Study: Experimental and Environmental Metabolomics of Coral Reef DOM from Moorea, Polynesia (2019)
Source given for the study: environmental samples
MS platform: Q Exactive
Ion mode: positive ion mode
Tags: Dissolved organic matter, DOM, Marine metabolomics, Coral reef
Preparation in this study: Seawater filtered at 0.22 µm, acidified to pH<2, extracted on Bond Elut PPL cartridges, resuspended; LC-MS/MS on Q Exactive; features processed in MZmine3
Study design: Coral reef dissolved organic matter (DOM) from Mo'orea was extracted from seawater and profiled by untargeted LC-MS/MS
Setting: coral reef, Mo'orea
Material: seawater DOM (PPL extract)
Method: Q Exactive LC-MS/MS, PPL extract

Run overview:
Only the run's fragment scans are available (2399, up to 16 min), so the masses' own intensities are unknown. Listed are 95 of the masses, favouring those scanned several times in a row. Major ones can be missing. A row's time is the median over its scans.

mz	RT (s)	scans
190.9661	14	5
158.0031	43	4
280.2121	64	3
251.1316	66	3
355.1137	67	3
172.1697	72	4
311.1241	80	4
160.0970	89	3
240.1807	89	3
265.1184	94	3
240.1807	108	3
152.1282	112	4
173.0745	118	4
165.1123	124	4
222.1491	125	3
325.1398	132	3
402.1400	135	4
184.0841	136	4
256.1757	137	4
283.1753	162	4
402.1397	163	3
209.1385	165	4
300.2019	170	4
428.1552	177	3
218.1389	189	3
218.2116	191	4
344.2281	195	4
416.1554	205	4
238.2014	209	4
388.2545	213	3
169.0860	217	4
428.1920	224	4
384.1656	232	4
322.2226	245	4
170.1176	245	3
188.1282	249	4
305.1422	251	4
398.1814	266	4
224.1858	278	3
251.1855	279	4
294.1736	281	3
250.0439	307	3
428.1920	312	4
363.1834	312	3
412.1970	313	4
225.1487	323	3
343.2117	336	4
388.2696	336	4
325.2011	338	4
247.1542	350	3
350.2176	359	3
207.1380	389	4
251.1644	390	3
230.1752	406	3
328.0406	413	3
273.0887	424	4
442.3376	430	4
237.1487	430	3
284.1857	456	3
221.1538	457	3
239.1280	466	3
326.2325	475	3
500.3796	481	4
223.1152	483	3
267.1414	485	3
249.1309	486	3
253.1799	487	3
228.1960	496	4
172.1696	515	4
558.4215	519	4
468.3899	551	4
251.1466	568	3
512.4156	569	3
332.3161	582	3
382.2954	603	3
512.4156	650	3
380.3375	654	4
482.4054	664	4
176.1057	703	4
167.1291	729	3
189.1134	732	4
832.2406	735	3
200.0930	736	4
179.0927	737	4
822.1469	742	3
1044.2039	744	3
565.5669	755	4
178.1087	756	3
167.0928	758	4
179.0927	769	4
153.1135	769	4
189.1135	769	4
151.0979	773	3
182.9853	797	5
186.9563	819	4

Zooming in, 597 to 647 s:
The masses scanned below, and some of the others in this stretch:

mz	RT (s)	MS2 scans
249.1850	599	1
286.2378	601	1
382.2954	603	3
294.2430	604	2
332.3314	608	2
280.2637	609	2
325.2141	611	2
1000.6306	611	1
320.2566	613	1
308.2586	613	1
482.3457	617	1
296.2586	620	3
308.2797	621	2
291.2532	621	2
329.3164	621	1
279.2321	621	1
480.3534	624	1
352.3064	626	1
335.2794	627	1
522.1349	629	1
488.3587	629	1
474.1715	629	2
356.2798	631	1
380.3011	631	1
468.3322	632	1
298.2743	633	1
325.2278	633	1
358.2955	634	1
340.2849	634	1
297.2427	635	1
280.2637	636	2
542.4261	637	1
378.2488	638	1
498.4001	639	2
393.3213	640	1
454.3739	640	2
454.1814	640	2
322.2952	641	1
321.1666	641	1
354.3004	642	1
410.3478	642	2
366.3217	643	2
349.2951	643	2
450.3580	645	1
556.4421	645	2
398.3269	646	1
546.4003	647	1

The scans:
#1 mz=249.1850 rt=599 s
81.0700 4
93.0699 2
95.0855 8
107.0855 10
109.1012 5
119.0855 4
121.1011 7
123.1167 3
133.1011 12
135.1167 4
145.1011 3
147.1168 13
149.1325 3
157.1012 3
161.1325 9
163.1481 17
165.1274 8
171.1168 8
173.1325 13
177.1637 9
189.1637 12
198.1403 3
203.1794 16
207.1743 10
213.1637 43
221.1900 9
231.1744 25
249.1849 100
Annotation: Ion formula C16H25O2+; adduct and structure open. (p = 1.00).
Annotated peaks: 81.0700 C6H9+; 93.0699 C7H9+; 95.0855 C7H11+; 107.0855 C8H11+; 109.1012 C8H13+; 119.0855 C9H11+; 121.1011 C9H13+; 123.1167 C9H15+; 133.1011 C10H13+; 135.1167 C10H15+; 145.1011 C11H13+; 147.1168 C11H15+; 149.1325 C11H17+; 161.1325 C12H17+ loss of C4H8O2; 163.1481 C12H19+ loss of C4H6O2; 165.1274 C11H17O+ loss of C5H8O; 171.1168 C13H15+; 173.1325 C13H17+ loss of C3H8O2; 177.1637 C13H21+ loss of C3H4O2; 189.1637 C14H21+ loss of C2H4O2; 203.1794 C15H23+ loss of CH2O2; 207.1743 C14H23O+ loss of C2H2O; 213.1637 C16H21+ loss of 2 H2O; 221.1900 C15H25O+ loss of CO; 231.1744 C16H23O+ loss of H2O; 249.1849 C16H25O2+ (precursor)

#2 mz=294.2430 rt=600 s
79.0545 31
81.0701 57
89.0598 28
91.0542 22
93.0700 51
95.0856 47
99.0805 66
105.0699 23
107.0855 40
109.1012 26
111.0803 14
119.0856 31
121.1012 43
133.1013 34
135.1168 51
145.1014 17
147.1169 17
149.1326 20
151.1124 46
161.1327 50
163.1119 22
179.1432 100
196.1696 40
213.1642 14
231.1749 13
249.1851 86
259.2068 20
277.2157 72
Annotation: Ion formula C18H32NO2+; adduct and structure open. (p = 1.00).
Annotated peaks: 79.0545 C6H7+; 81.0701 C6H9+; 91.0542 C7H7+; 93.0700 C7H9+; 95.0856 C7H11+; 99.0805 C6H11O+; 105.0699 C8H9+; 107.0855 C8H11+; 109.1012 C8H13+; 111.0803 C7H11O+; 119.0856 C9H11+; 121.1012 C9H13+; 133.1013 C10H13+; 135.1168 C10H15+; 145.1014 C11H13+; 147.1169 C11H15+; 149.1326 C11H17+; 151.1124 C10H15O+; 161.1327 C12H17+; 163.1119 C11H15O+; 179.1432 C12H19O+; 196.1696 C12H22NO+ loss of C6H10O; 213.1642 C16H21+; 231.1749 C16H23O+; 249.1851 C16H25O2+ loss of C2H7N; 259.2068 C18H27O+ loss of H2O + NH3; 277.2157 C18H29O2+ loss of NH3

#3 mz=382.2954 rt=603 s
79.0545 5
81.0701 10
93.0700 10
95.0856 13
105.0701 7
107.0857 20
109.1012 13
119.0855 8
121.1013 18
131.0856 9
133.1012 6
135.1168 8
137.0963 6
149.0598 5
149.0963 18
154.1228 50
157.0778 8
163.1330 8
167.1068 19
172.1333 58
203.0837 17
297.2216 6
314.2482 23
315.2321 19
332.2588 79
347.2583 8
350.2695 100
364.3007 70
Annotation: Ion formula C22H40NO4+; adduct and structure open. (p = 0.97).
Annotated peaks: 79.0545 C6H7+; 81.0701 C6H9+; 93.0700 C7H9+; 95.0856 C7H11+; 105.0701 C8H9+; 107.0857 C8H11+; 109.1012 C8H13+; 119.0855 C9H11+; 121.1013 C9H13+; 131.0856 C10H11+; 133.1012 C10H13+; 135.1168 C10H15+; 137.0963 C9H13O+; 149.0598 C9H9O2+; 149.0963 C10H13O+; 154.1228 C9H16NO+; 163.1330 C8H19O3+; 167.1068 C10H15O2+; 172.1333 C9H18NO2+; 297.2216 C21H29O+; 314.2482 C21H32NO+; 315.2321 C21H31O2+; 332.2588 C21H34NO2+; 347.2583 C22H35O3+ loss of H2O + NH3; 350.2695 C21H36NO3+ loss of CH4O

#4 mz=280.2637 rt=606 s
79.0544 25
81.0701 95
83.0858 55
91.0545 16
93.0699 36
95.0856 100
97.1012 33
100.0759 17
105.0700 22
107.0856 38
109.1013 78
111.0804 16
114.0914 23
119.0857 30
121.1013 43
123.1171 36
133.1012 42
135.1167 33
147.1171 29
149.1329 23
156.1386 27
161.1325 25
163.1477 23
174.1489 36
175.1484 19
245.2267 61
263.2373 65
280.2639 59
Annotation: Ion formula C18H34NO+; adduct and structure open. (p = 0.99).
Annotated peaks: 79.0544 C6H7+; 81.0701 C6H9+; 83.0858 C6H11+; 91.0545 C7H7+; 93.0699 C7H9+; 95.0856 C7H11+; 97.1012 C7H13+; 100.0759 C5H10NO+; 105.0700 C8H9+; 107.0856 C8H11+; 109.1013 C8H13+; 111.0804 C7H11O+; 114.0914 C6H12NO+; 119.0857 C9H11+; 121.1013 C9H13+; 123.1171 C9H15+; 133.1012 C10H13+; 135.1167 C10H15+; 147.1171 C11H15+; 149.1329 C11H17+; 156.1386 C9H18NO+; 163.1477 C12H19+; 245.2267 C18H29+ loss of H2O + NH3; 263.2373 C18H31O+ loss of NH3; 280.2639 C18H34NO+ (precursor)

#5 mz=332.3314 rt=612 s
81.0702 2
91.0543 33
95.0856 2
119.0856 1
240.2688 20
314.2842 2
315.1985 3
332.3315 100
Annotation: [M]+ of C23H42N: Benzyl-dimethyl-tetradecylammonium, CCCCCCCCCCCCCC[N+](C)(C)Cc1ccccc1, or an isomer much like it. (p = 0.94). Class: Benzene and substituted derivatives.
Annotated peaks: 81.0702 C6H9+; 91.0543 C7H7+; 95.0856 C7H11+; 119.0856 C9H11+; 240.2688 C16H34N+ loss of C7H8; 332.3315 C23H42N+ (precursor)

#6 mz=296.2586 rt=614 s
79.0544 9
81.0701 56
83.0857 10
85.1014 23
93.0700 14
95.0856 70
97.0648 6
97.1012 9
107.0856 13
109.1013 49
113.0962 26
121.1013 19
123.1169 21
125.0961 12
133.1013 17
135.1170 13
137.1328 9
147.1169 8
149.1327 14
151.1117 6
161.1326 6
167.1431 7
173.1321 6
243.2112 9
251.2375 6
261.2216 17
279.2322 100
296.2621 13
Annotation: Ion formula C18H34NO2+; adduct and structure open. (p = 1.00).
Annotated peaks: 79.0544 C6H7+; 81.0701 C6H9+; 83.0857 C6H11+; 85.1014 C6H13+; 93.0700 C7H9+; 95.0856 C7H11+; 97.0648 C6H9O+; 97.1012 C7H13+; 107.0856 C8H11+; 109.1013 C8H13+; 113.0962 C7H13O+; 121.1013 C9H13+; 123.1169 C9H15+; 125.0961 C8H13O+; 133.1013 C10H13+; 135.1170 C10H15+; 137.1328 C10H17+; 147.1169 C11H15+; 149.1327 C11H17+; 151.1117 C10H15O+; 161.1326 C12H17+; 167.1431 C11H19O+; 243.2112 C18H27+ loss of 2 H2O + NH3; 251.2375 C17H31O+ loss of CH3NO; 261.2216 C18H29O+ loss of H2O + NH3; 279.2322 C18H31O2+ loss of NH3; 296.2621 C18H34NO2+ (precursor)

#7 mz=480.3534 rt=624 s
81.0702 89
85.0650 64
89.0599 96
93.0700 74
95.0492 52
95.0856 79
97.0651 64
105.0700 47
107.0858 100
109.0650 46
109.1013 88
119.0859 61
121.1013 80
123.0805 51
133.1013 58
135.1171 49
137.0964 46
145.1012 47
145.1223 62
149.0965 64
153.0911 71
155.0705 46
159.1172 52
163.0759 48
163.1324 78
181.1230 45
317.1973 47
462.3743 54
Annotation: Tentative composition C24H50NO8+. (p = 0.57).
Annotated peaks: 81.0702 C6H9+; 85.0650 C5H9O+; 89.0599 C4H9O2+; 93.0700 C7H9+; 95.0492 C6H7O+; 95.0856 C7H11+; 97.0651 C6H9O+; 105.0700 C8H9+; 107.0858 C8H11+; 109.0650 C7H9O+; 109.1013 C8H13+; 119.0859 C9H11+; 121.1013 C9H13+; 123.0805 C8H11O+; 133.1013 C10H13+; 135.1171 C10H15+; 137.0964 C9H13O+; 145.1012 C11H13+; 145.1223 C8H17O2+; 149.0965 C10H13O+; 153.0911 C9H13O2+; 155.0705 C8H11O3+; 159.1172 C12H15+; 163.0759 C10H11O2+; 163.1324 C8H19O3+; 181.1230 C11H17O2+

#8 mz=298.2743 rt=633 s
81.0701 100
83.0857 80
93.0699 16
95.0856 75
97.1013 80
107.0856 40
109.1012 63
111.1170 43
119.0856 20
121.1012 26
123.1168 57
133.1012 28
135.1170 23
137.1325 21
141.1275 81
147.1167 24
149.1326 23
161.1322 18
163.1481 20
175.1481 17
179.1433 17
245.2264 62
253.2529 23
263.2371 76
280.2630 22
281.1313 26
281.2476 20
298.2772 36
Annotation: Ion formula C18H36NO2+; adduct and structure open. (p = 1.00). Class: Fatty Acyls.
Annotated peaks: 81.0701 C6H9+; 83.0857 C6H11+; 93.0699 C7H9+; 95.0856 C7H11+; 97.1013 C7H13+; 107.0856 C8H11+; 109.1012 C8H13+; 111.1170 C8H15+; 119.0856 C9H11+; 121.1012 C9H13+; 123.1168 C9H15+; 133.1012 C10H13+; 135.1170 C10H15+; 137.1325 C10H17+; 141.1275 C9H17O+; 147.1167 C11H15+; 149.1326 C11H17+; 161.1322 C12H17+; 163.1481 C12H19+; 245.2264 C18H29+ loss of 2 H2O + NH3; 253.2529 C17H33O+ loss of CH3NO; 263.2371 C18H31O+ loss of H2O + NH3; 280.2630 C18H34NO+ loss of H2O; 281.2476 C18H33O2+ loss of NH3; 298.2772 C18H36NO2+ (precursor)

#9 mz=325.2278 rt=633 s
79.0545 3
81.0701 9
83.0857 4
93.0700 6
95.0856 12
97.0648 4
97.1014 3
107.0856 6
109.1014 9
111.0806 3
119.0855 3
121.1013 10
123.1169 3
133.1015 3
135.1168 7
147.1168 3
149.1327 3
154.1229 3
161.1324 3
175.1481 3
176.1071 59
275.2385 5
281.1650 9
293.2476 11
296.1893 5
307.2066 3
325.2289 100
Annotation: Ion formula C21H29N2O+; adduct and structure open. (p = 1.00). Class: Benzene and substituted derivatives.
Annotated peaks: 79.0545 C6H7+; 81.0701 C6H9+; 83.0857 C6H11+; 93.0700 C7H9+; 95.0856 C7H11+; 97.0648 C6H9O+; 97.1014 C7H13+; 107.0856 C8H11+; 109.1014 C8H13+; 111.0806 C7H11O+; 119.0855 C9H11+; 121.1013 C9H13+; 123.1169 C9H15+; 133.1015 C10H13+; 135.1168 C10H15+; 147.1168 C11H15+; 149.1327 C11H17+; 154.1229 C9H16NO+; 161.1324 C12H17+; 175.1481 C13H19+; 176.1071 C11H14NO+; 281.1650 C18H21N2O+ loss of C3H8; 325.2289 C21H29N2O+ (precursor)

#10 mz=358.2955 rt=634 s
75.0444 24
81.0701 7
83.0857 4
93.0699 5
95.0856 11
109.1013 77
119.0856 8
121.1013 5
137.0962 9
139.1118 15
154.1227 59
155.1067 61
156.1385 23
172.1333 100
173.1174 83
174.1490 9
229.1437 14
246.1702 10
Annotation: Ion formula C20H40NO4+; adduct and structure open. (p = 0.93).
Annotated peaks: 75.0444 C3H7O2+; 81.0701 C6H9+; 83.0857 C6H11+; 93.0699 C7H9+; 95.0856 C7H11+; 109.1013 C8H13+; 119.0856 C9H11+; 121.1013 C9H13+; 137.0962 C9H13O+; 139.1118 C9H15O+; 154.1227 C9H16NO+; 155.1067 C9H15O2+; 156.1385 C9H18NO+; 172.1333 C9H18NO2+; 173.1174 C9H17O3+; 174.1490 C9H20NO2+; 229.1437 C12H21O4+; 246.1702 C12H24NO4+

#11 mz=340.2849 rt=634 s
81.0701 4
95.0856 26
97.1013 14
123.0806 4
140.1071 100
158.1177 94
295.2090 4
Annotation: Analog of GABA-C12:0 (CCCCCCCCCCCC(=O)NCCCC(=O)O); mass difference +54.0470, +C4H6. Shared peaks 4, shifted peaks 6. Likely C20H37NO3, observed as [M+H]+. The scaffold is a hypothesis.
Annotated peaks: 81.0701 C6H9+; 95.0856 C7H11+; 97.1013 C7H13+; 123.0806 C8H11O+; 140.1071 C8H14NO+; 158.1177 C8H16NO2+

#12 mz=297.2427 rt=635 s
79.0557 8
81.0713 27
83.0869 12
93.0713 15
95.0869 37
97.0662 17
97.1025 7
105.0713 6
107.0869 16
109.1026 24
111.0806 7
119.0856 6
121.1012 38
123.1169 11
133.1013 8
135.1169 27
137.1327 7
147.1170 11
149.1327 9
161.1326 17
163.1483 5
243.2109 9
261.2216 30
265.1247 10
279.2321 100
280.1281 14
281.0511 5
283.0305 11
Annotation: Ion formula C18H33O3+; adduct and structure open. (p = 1.00).
Annotated peaks: 111.0806 C7H11O+; 119.0856 C9H11+; 121.1012 C9H13+; 123.1169 C9H15+; 133.1013 C10H13+; 135.1169 C10H15+; 137.1327 C10H17+; 147.1170 C11H15+; 149.1327 C11H17+; 161.1326 C12H17+; 163.1483 C12H19+; 243.2109 C18H27+ loss of 3 H2O; 261.2216 C18H29O+ loss of 2 H2O; 279.2321 C18H31O2+ loss of H2O

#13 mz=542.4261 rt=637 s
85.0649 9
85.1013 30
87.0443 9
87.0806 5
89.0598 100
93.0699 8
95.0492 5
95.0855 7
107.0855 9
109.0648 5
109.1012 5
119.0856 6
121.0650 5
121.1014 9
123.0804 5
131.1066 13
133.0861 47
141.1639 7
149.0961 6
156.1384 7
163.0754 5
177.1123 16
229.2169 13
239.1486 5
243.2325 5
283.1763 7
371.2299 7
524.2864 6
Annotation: Likely formula C27H56O9 ([M+NH4]+, ion C27H60NO9+). (p = 0.93). Class: Organooxygen compounds.
Annotated peaks: 85.0649 C5H9O+; 85.1013 C6H13+; 87.0443 C4H7O2+; 87.0806 C5H11O+; 89.0598 C4H9O2+; 93.0699 C7H9+; 95.0492 C6H7O+; 95.0855 C7H11+; 107.0855 C8H11+; 109.0648 C7H9O+; 109.1012 C8H13+; 119.0856 C9H11+; 121.0650 C8H9O+; 121.1014 C9H13+; 123.0804 C8H11O+; 131.1066 C7H15O2+; 133.0861 C6H13O3+; 141.1639 C10H21+; 149.0961 C10H13O+; 156.1384 C9H18NO+; 163.0754 C10H11O2+; 177.1123 C8H17O4+; 229.2169 C14H29O2+; 239.1486 C10H23O6+; 243.2325 C15H31O2+; 283.1763 C12H27O7+
Chance of each structure for C27H56O9 [M+NH4]+: CCCCCCCCCCCOCCOCCOCCOCCOCCOCCOCCOCCO: 0.52; something else: 0.48

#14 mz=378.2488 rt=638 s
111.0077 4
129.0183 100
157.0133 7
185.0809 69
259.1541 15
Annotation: [M+NH4]+, C18H32O7, CCCCOC(=O)CC(O)(CC(=O)OCCCC)C(=O)OCCCC, Tributyl citrate [level 2]. Compound class: Organic acids and derivatives > Carboxylic acids and derivatives.
Annotated peaks: 111.0077 C5H3O3+; 129.0183 C5H5O4+; 157.0133 C6H5O5+; 185.0809 C9H13O4+; 259.1541 C13H23O5+

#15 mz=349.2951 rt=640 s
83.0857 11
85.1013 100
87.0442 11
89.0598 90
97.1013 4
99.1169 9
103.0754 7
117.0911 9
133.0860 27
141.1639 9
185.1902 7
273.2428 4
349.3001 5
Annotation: Ion formula C19H41O5+; adduct and structure open. (p = 1.00). Class: Organooxygen compounds.
Annotated peaks: 83.0857 C6H11+; 85.1013 C6H13+; 87.0442 C4H7O2+; 97.1013 C7H13+; 99.1169 C7H15+; 103.0754 C5H11O2+; 117.0911 C6H13O2+; 141.1639 C10H21+; 185.1902 C12H25O+; 273.2428 C16H33O3+ loss of C3H8O2

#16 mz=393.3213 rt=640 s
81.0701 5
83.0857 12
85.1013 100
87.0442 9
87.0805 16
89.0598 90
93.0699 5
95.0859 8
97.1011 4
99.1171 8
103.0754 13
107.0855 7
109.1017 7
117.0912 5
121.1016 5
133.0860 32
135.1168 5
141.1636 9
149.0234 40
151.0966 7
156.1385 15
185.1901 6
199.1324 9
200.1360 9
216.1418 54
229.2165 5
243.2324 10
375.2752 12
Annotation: Likely formula C21H44O6 ([M+H]+, ion C21H45O6+). (p = 0.94). Class: Organooxygen compounds.
Annotated peaks: 81.0701 C6H9+; 83.0857 C6H11+; 85.1013 C6H13+; 87.0442 C4H7O2+; 87.0805 C5H11O+; 93.0699 C7H9+; 95.0859 C7H11+; 97.1011 C7H13+; 99.1171 C7H15+; 103.0754 C5H11O2+; 107.0855 C8H11+; 109.1017 C8H13+; 117.0912 C6H13O2+; 121.1016 C9H13+; 135.1168 C10H15+; 141.1636 C10H21+; 151.0966 C6H15O4+; 185.1901 C12H25O+; 199.1324 C11H19O3+; 229.2165 C14H29O2+; 243.2324 C15H31O2+

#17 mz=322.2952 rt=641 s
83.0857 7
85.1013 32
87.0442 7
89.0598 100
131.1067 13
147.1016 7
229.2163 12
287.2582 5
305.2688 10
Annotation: Likely formula C17H36O4 ([M+NH4]+, ion C17H40NO4+). (p = 0.99). Class: Organooxygen compounds.
Annotated peaks: 83.0857 C6H11+; 85.1013 C6H13+; 87.0442 C4H7O2+; 131.1067 C7H15O2+; 147.1016 C7H15O3+; 229.2163 C14H29O2+; 287.2582 C17H35O3+ loss of H2O + NH3; 305.2688 C17H37O4+ loss of NH3
Chance of each structure for C17H36O4 [M+NH4]+: CCCCCCCCCCOCCOCCOCC(C)O (in silico): 0.16; something else: 0.84

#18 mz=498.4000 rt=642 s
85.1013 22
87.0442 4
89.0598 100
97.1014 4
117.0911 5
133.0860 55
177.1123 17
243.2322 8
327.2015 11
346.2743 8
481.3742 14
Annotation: Likely formula C25H52O8 ([M+NH4]+, ion C25H56NO8+). (p = 0.97). Class: Organooxygen compounds.
Annotated peaks: 85.1013 C6H13+; 87.0442 C4H7O2+; 89.0598 C4H9O2+; 97.1014 C7H13+; 117.0911 C6H13O2+; 133.0860 C6H13O3+; 177.1123 C8H17O4+; 243.2322 C15H31O2+; 327.2015 C14H31O8+; 481.3742 C25H53O8+ loss of NH3
Chance of each structure for C25H52O8 [M+NH4]+: CCCCCCCCCCCOCCOCCOCCOCCOCCOCCOCCO: 0.54; something else: 0.46

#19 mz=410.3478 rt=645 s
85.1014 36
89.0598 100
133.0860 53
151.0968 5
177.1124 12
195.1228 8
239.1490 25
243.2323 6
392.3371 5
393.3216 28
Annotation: Appears at about the same time as scan 16, and the two masses fit one molecule, C21H44O6, as [M+H]+ there and [M+NH4]+ here. The ion is then C21H48NO6+.
Annotated peaks: 85.1014 C6H13+; 151.0968 C6H15O4+; 195.1228 C8H19O5+; 239.1490 C10H23O6+; 392.3371 C21H46NO5+ loss of H2O; 393.3216 C21H45O6+ loss of NH3

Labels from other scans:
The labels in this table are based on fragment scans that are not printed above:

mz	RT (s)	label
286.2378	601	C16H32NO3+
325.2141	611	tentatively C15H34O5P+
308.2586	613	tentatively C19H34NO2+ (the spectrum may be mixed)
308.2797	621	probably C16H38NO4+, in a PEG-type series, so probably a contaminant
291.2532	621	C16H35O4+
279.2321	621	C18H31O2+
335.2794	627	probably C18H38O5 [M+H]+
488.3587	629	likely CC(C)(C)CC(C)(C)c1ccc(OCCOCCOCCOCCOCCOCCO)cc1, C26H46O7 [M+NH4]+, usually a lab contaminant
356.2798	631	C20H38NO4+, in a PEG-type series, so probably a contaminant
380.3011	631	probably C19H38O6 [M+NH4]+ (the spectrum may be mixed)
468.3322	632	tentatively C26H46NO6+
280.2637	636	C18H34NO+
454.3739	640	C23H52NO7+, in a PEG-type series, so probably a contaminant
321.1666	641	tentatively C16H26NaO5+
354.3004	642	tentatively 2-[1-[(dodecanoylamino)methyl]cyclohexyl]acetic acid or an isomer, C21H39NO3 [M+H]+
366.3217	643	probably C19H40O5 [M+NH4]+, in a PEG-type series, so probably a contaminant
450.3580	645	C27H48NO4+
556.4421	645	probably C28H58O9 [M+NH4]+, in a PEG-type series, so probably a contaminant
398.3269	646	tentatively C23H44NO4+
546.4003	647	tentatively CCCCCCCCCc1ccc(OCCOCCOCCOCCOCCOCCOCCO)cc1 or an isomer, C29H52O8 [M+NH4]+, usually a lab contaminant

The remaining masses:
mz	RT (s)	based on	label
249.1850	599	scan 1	C16H25O2+
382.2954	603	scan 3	C22H40NO4+
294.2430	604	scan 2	C18H32NO2+
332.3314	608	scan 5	Benzyl-dimethyl-tetradecylammonium or an isomer, C23H42N [M]+, usually a lab contaminant
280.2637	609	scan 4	C18H34NO+
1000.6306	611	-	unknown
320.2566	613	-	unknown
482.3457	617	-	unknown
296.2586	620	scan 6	C18H34NO2+
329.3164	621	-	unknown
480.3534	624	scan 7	tentatively C24H50NO8+
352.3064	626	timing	probably [M+NH4]+ of the molecule that gives 335.2794 (C18H38O5)
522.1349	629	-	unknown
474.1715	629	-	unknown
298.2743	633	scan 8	C18H36NO2+
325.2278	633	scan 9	C21H29N2O+
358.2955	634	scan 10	C20H40NO4+
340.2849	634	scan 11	probably C20H37NO3 [M+H]+
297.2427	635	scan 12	C18H33O3+
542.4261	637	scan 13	probably C27H56O9 [M+NH4]+, in a PEG-type series, so probably a contaminant
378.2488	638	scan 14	putatively Tributyl citrate, C18H32O7 [M+NH4]+, usually a lab contaminant
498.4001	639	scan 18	probably C25H52O8 [M+NH4]+, in a PEG-type series, so probably a contaminant
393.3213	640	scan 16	probably C21H44O6 [M+H]+
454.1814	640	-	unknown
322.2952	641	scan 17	probably C17H36O4 [M+NH4]+, in a PEG-type series, so probably a contaminant
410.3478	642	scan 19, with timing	probably [M+NH4]+ of the molecule that gives 393.3213 (C21H44O6)
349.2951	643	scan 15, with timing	probably [M+H]+ of the molecule that gives 366.3217 (C19H40O5), in a PEG-type series, so probably a contaminant

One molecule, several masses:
- At 627 s, 2 masses probably come from one molecule, C18H38O5: 335.2794 [M+H]+ and 352.3064 [M+NH4]+.
- At 640 s, 2 masses probably come from one molecule, C21H44O6: 393.3213 [M+H]+ and 410.3478 [M+NH4]+.
- At 643 s, 2 masses probably come from one molecule, C19H40O5, in a PEG-type series, so probably a contaminant: 366.3217 [M+NH4]+ and 349.2951 [M+H]+.